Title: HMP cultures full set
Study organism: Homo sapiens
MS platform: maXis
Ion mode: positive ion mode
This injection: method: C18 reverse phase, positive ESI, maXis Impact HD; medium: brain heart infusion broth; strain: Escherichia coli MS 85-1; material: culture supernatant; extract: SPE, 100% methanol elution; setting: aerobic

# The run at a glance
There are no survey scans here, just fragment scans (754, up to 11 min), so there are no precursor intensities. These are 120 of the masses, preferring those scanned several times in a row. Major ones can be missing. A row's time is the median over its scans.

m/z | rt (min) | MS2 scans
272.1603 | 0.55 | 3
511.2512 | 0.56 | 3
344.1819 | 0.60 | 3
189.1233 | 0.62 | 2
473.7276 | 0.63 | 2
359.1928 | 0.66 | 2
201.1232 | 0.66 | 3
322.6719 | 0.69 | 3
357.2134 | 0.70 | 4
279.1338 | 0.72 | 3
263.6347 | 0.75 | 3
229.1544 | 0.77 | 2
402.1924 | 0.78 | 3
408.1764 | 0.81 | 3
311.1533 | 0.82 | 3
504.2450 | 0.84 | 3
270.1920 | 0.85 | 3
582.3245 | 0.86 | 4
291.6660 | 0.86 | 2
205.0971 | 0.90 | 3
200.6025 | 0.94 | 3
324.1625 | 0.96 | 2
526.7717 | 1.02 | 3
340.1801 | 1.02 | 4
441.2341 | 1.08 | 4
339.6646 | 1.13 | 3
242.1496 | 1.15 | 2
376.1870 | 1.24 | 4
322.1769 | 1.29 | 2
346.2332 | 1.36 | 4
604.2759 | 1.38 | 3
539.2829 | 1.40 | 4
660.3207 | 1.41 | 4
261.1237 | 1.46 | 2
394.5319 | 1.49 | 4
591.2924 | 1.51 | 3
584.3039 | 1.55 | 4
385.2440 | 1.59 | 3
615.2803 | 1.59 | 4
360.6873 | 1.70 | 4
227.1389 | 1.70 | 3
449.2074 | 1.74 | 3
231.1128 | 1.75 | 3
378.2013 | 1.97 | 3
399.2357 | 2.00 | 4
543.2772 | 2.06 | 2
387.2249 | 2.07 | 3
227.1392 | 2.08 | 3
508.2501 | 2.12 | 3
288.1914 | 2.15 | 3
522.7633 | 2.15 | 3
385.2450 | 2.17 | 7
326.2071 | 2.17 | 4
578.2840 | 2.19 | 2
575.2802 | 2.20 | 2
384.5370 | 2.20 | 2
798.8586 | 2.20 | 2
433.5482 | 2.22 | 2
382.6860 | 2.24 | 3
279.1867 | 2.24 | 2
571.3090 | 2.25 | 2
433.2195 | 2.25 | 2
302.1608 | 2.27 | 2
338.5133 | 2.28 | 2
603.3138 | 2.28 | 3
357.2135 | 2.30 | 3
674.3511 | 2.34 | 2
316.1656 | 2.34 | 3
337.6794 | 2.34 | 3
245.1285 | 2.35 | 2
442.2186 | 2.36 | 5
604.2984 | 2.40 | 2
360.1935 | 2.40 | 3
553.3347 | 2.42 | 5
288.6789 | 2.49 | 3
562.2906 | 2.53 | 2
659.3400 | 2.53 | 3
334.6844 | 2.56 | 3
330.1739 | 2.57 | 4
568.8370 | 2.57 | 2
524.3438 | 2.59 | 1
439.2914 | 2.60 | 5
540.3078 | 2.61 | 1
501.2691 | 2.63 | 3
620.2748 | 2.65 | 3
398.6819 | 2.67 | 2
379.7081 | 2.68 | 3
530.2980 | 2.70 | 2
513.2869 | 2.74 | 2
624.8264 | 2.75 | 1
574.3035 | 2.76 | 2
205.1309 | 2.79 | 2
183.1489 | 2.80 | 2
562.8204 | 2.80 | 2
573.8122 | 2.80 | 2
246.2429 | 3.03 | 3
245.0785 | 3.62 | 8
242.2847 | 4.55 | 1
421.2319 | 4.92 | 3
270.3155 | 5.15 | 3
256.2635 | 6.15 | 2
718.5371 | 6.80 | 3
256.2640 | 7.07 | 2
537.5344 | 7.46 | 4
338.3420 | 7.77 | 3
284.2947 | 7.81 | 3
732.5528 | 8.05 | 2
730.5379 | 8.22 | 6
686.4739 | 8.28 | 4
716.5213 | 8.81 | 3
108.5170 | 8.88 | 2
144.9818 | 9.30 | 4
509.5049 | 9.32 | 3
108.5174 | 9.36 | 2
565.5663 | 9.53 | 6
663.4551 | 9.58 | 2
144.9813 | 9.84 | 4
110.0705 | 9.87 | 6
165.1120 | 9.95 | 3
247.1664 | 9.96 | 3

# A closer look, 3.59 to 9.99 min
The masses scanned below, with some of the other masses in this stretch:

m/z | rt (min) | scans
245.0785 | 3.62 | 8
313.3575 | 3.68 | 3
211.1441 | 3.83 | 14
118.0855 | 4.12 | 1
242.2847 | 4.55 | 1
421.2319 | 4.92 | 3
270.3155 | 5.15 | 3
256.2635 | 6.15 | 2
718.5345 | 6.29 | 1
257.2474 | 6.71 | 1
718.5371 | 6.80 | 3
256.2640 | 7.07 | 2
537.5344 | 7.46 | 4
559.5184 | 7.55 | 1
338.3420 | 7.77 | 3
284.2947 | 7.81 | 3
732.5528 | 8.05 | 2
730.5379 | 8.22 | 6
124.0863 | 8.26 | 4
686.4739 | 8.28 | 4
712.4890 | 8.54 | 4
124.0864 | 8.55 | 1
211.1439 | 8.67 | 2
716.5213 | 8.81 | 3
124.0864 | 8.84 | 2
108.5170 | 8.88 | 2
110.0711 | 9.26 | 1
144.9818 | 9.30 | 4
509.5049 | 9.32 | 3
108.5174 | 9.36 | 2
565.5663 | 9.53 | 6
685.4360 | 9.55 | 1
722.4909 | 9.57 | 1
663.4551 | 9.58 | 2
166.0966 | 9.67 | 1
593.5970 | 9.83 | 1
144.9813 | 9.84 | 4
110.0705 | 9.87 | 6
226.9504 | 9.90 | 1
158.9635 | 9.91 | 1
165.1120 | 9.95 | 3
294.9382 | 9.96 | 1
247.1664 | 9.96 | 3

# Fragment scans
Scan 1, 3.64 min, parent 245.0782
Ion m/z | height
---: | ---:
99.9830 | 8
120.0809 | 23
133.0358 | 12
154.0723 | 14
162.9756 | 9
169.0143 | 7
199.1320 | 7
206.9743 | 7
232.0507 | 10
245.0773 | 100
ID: No annotation.

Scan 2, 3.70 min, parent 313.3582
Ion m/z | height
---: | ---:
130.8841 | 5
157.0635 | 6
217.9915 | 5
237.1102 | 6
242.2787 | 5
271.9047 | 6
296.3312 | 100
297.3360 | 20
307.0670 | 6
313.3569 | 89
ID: Likely formula C20H44N2 ([M+H]+, ion C20H45N2+). (p = 0.85).
Peak assignments:
296.3312 = C20H42N+ loss of NH3
313.3569 = precursor

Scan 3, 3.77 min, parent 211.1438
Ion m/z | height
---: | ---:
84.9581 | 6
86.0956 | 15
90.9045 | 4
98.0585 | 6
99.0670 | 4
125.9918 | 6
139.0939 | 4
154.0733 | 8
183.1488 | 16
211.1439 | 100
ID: Ion formula probably C11H19N2O2+. (p = 0.83).
Peak assignments:
86.0956 = C5H12N+
98.0585 = C5H8NO+
154.0733 = C7H10N2O2+•
183.1488 = C10H19N2O+ loss of CO
211.1439 = precursor
Possible structures for C11H18N2O2 [M+H]+ (probability):
Cyclo(proline-leucine), CC(C)CC1NC(=O)C2CCCN2C1=O: 10%
CCCCC1NC(=O)C2CCCN2C1=O: 4%
not listed: 86%

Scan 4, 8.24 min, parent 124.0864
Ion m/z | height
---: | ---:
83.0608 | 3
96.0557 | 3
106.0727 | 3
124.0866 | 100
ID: Composition C6H10N3+; not identified further. (p = 0.99).
Peak assignments:
83.0608 = C4H7N2+ loss of C2H3N
96.0557 = C4H6N3+ loss of C2H4
124.0866 = precursor

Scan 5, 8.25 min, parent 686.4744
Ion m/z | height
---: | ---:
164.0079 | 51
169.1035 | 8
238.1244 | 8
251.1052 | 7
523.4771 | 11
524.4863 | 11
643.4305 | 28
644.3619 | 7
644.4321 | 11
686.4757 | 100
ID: Probably PE 30:0, C35H70NO8P, as [M+Na]+. (p = 0.81).
Peak assignments:
164.0079 = C2H8NNaO4P+
643.4305 = C33H65NaO8P+ loss of C2H5N
686.4757 = precursor

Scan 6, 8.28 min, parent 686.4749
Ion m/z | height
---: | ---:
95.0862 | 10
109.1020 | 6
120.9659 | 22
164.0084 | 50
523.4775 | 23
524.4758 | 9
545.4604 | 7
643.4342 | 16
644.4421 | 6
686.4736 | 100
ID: Probably PE 30:0, C35H70NO8P, as [M+Na]+.

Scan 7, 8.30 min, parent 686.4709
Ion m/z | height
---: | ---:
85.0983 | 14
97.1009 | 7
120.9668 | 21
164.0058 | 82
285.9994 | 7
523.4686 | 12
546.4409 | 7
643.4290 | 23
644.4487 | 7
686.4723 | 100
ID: Composition C35H70NNaO8P+; not identified further.

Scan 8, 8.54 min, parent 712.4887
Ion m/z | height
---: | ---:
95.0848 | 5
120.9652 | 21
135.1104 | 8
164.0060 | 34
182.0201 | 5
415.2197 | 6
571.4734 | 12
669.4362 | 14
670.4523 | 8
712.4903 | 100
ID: Composition C37H72NNaO8P+; not identified further.

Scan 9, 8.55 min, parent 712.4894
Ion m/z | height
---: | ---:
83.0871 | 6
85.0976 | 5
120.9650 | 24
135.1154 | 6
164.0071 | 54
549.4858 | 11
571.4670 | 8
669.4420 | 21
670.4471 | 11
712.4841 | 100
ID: Likely formula C37H72NO8P ([M+Na]+, ion C37H72NNaO8P+). (p = 0.87).
Peak assignments:
135.1154 = C10H15+
164.0071 = C2H8NNaO4P+
571.4670 = C35H64NaO4+
669.4420 = C35H67NaO8P+ loss of C2H5N
712.4841 = precursor

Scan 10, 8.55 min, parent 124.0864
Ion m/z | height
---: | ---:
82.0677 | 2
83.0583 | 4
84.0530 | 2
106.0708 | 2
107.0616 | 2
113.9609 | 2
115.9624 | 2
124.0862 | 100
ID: Composition C6H10N3+; not identified further.

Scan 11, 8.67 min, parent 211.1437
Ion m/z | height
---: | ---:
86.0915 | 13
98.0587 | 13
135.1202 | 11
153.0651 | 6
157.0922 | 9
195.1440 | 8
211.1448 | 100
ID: Ion formula probably C11H19N2O2+.

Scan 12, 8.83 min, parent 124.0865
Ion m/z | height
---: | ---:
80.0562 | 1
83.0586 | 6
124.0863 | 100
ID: Ion formula probably C6H10N3+. This scan alone may not settle the call.

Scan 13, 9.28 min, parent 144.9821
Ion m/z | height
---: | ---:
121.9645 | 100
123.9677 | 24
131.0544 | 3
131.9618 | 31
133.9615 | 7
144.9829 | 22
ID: Reads as inorganic or metal-containing ion. (p = 0.80)

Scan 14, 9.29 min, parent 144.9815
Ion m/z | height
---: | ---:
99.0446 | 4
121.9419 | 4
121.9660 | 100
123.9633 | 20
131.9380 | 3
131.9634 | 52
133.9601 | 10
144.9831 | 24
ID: Reads as inorganic or metal-containing ion. (p = 0.80)

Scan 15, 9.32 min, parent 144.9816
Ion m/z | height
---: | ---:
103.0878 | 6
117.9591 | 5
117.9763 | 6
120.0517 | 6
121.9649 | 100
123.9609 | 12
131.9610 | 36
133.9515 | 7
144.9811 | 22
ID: Reads as inorganic or metal-containing ion. (p = 0.80)

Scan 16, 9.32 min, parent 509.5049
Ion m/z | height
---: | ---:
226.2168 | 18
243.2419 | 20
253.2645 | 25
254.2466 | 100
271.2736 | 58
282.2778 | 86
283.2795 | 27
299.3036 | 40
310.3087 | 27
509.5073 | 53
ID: Formula candidates: C32H65N2O2+ 0.36.

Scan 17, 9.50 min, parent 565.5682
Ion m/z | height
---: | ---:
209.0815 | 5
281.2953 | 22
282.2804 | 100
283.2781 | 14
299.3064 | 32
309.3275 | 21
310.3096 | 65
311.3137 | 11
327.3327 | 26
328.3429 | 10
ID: Likely N-[2-(hexadecanoylamino)ethyl]octadecanamide, CCCCCCCCCCCCCCCCCC(=O)NCCNC(=O)CCCCCCCCCCCCCCC or a close isomer (C36H72N2O2, [M+H]+). (p = 0.71).
Peak assignments:
281.2953 = C18H37N2+
282.2804 = C18H36NO+
299.3064 = C18H39N2O+
309.3275 = C20H41N2+
310.3096 = C20H40NO+

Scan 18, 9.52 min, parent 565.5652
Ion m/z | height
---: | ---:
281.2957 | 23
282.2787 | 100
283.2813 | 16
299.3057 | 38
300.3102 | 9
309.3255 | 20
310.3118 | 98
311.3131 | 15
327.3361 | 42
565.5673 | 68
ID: Likely N-[2-(hexadecanoylamino)ethyl]octadecanamide, CCCCCCCCCCCCCCCCCC(=O)NCCNC(=O)CCCCCCCCCCCCCCC or a close isomer (C36H72N2O2, [M+H]+). (p = 0.73). Class: Fatty Acyls.
Peak assignments:
281.2957 = C18H37N2+
282.2787 = C18H36NO+
299.3057 = C18H39N2O+
309.3255 = C20H41N2+
310.3118 = C20H40NO+
327.3361 = C20H43N2O+
565.5673 = precursor

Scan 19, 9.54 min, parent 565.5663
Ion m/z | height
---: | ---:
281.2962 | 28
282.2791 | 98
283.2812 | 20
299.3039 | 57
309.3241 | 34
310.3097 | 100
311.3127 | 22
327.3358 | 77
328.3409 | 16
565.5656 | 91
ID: Likely N-[2-(hexadecanoylamino)ethyl]octadecanamide, CCCCCCCCCCCCCCCCCC(=O)NCCNC(=O)CCCCCCCCCCCCCCC or a close isomer (C36H72N2O2, [M+H]+). (p = 0.72).
Peak assignments:
281.2962 = C18H37N2+
282.2791 = C18H36NO+
299.3039 = C18H39N2O+
309.3241 = C20H41N2+
310.3097 = C20H40NO+
327.3358 = C20H43N2O+
565.5656 = precursor

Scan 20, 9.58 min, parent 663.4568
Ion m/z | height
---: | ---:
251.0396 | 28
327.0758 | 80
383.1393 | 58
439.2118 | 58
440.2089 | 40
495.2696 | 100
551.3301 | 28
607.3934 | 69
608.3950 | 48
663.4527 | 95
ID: Composition C42H64O4P+; not identified further.

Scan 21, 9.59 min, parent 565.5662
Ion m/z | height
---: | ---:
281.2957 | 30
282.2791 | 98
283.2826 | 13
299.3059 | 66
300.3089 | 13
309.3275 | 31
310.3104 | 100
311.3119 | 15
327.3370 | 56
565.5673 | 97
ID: Likely N-[2-(hexadecanoylamino)ethyl]octadecanamide, CCCCCCCCCCCCCCCCCC(=O)NCCNC(=O)CCCCCCCCCCCCCCC or a close isomer (C36H72N2O2, [M+H]+). (p = 0.73).
Peak assignments:
281.2957 = C18H37N2+
282.2791 = C18H36NO+
299.3059 = C18H39N2O+
309.3275 = C20H41N2+
310.3104 = C20H40NO+
327.3370 = C20H43N2O+
565.5673 = precursor

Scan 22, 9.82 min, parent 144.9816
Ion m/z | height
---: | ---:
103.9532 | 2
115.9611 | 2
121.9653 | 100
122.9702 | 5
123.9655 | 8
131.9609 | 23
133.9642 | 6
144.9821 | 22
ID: Reads as inorganic or metal-containing ion. (p = 0.80)

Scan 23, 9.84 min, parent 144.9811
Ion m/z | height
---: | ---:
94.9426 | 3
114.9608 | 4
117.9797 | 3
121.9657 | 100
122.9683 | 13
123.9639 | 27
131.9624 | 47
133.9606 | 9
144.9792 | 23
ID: Reads as inorganic or metal-containing ion. (p = 0.80)

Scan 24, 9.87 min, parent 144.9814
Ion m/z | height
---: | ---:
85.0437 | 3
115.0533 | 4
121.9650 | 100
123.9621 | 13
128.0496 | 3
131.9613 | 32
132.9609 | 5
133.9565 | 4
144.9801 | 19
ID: Reads as inorganic or metal-containing ion. (p = 0.80)

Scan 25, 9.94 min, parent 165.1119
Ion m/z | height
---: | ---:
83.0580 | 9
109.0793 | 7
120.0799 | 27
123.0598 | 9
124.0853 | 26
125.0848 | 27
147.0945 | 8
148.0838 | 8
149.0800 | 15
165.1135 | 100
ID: Ion formula probably C8H13N4+. The call may need more than this one scan.

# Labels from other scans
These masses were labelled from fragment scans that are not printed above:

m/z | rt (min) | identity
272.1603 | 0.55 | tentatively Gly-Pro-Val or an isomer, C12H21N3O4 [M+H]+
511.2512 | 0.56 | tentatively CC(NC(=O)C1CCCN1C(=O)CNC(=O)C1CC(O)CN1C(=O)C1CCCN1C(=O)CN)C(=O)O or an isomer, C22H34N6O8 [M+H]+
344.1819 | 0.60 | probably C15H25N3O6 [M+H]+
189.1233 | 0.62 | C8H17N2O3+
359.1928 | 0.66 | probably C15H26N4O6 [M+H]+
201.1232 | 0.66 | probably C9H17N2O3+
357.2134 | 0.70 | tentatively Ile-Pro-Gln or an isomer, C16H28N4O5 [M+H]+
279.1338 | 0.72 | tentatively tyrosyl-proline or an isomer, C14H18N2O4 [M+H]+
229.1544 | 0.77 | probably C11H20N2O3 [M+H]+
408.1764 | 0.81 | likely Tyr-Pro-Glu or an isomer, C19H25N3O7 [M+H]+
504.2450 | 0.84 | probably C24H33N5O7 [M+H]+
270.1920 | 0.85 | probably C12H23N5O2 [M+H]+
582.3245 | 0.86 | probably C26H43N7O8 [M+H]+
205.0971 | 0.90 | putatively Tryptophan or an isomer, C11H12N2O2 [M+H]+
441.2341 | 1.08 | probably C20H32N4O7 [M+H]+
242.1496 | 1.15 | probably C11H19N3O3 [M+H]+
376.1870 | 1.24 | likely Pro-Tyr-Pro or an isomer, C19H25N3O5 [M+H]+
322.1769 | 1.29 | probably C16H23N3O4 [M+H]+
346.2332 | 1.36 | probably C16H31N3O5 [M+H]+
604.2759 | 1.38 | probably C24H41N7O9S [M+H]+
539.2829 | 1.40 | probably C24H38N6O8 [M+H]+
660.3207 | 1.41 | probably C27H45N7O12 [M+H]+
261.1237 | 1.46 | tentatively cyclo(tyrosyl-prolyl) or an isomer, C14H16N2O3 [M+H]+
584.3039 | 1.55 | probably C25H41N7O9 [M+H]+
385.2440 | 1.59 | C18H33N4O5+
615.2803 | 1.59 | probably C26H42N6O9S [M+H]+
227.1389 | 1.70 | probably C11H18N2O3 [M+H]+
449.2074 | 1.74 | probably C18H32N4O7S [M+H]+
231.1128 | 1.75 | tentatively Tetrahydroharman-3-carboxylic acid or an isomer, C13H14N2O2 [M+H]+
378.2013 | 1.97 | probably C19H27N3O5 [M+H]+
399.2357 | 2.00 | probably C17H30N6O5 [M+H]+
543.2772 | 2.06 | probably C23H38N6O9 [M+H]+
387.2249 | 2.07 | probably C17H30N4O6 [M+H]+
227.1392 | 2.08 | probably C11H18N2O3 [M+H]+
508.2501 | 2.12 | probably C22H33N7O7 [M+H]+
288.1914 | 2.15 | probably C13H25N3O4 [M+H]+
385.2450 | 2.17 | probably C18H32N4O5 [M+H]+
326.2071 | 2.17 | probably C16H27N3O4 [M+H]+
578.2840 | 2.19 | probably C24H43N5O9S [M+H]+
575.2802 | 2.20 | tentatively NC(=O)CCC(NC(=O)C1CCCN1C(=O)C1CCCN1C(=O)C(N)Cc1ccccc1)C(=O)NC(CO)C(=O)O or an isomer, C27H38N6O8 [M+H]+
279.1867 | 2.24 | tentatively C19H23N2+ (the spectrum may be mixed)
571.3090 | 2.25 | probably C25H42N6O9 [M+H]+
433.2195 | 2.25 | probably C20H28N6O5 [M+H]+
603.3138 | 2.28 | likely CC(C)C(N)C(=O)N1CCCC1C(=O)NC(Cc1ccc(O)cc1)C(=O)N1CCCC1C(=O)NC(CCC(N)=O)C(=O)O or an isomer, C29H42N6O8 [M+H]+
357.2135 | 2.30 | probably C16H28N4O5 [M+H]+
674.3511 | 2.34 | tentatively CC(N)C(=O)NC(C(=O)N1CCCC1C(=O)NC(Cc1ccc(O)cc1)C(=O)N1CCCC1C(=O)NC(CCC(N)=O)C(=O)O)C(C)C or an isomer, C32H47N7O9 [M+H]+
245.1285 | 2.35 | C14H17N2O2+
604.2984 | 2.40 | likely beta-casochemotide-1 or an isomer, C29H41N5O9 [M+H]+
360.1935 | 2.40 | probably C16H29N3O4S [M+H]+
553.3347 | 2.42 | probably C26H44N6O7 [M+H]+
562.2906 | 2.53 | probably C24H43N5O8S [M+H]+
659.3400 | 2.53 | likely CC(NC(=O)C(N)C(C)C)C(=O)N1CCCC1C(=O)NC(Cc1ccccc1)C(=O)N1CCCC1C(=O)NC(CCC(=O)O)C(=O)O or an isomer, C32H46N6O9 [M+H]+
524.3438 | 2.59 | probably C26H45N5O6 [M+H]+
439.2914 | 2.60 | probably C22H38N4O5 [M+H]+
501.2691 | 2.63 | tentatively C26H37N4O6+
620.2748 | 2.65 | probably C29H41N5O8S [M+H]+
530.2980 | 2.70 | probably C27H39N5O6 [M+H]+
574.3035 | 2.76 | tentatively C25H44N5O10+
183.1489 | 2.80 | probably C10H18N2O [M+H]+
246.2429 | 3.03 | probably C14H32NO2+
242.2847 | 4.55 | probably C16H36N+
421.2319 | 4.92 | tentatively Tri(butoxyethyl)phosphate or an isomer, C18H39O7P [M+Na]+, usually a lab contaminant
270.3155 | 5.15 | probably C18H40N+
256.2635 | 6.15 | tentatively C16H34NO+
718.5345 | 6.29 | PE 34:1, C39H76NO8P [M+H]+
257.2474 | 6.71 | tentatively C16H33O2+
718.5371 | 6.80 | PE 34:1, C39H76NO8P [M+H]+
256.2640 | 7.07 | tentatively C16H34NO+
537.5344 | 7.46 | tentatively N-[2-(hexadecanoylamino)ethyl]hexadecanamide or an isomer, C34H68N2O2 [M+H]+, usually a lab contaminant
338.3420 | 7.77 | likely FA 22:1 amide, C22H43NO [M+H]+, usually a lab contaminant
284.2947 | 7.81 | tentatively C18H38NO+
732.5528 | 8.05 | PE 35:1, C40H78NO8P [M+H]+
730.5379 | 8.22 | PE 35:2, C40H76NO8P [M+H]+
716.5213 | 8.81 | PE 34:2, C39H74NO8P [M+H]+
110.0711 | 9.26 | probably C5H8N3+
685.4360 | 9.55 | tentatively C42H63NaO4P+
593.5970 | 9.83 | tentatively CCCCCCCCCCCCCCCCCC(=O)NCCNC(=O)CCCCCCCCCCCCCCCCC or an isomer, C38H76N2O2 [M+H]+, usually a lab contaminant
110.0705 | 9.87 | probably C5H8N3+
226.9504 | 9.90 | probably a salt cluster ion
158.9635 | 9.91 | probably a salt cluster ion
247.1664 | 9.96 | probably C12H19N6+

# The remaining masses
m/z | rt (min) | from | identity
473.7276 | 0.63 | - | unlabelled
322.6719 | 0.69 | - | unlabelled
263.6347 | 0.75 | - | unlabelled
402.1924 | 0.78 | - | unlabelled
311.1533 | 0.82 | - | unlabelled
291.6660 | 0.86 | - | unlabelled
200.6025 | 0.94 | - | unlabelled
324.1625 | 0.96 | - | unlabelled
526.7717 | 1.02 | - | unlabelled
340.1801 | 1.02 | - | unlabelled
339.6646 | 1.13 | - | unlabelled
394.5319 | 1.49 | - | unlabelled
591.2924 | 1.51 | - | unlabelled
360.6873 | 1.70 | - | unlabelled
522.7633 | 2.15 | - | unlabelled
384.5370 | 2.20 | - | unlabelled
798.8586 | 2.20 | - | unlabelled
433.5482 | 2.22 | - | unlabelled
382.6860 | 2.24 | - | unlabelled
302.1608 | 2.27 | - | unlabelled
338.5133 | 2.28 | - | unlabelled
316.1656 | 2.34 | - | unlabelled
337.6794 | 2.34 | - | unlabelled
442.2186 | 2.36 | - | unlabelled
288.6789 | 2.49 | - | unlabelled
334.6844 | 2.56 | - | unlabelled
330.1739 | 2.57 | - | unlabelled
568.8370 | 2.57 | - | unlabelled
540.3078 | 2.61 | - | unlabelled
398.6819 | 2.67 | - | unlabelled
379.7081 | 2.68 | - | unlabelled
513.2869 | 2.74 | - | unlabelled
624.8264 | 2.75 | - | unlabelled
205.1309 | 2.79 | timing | probably [M+Na]+ of the molecule that gives 183.1489 (C10H18N2O)
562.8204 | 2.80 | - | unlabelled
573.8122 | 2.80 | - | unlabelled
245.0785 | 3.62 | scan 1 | unlabelled
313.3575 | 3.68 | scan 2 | probably C20H44N2 [M+H]+
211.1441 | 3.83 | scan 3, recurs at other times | tentatively C11H19N2O2+ (perhaps background, or a peak's tail)
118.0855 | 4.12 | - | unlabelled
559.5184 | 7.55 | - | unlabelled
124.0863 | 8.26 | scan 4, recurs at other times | C6H10N3+ (perhaps background, or a peak's tail)
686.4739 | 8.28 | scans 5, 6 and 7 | likely PE 30:0, C35H70NO8P [M+Na]+
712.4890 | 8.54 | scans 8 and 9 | probably C37H72NO8P [M+Na]+
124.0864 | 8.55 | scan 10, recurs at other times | probably C6H10N3+ (perhaps background, or a peak's tail)
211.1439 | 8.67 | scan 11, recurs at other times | tentatively C11H19N2O2+ (perhaps background, or a peak's tail)
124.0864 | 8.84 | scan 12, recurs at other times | tentatively C6H10N3+ (perhaps background, or a peak's tail)
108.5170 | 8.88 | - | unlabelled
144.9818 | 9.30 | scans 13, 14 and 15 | probably an inorganic or metal-containing ion
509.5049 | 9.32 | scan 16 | unlabelled
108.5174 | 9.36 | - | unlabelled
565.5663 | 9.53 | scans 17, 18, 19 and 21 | likely N-[2-(hexadecanoylamino)ethyl]octadecanamide or an isomer, C36H72N2O2 [M+H]+, usually a lab contaminant
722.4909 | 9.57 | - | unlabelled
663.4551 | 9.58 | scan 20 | probably C42H64O4P+
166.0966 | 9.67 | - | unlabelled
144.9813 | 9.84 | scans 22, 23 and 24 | probably an inorganic or metal-containing ion
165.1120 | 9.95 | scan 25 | tentatively C8H13N4+
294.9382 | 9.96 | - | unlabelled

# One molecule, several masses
- At 2.80 min, 2 masses probably come from one molecule, C10H18N2O: 183.1489 [M+H]+ and 205.1309 [M+Na]+.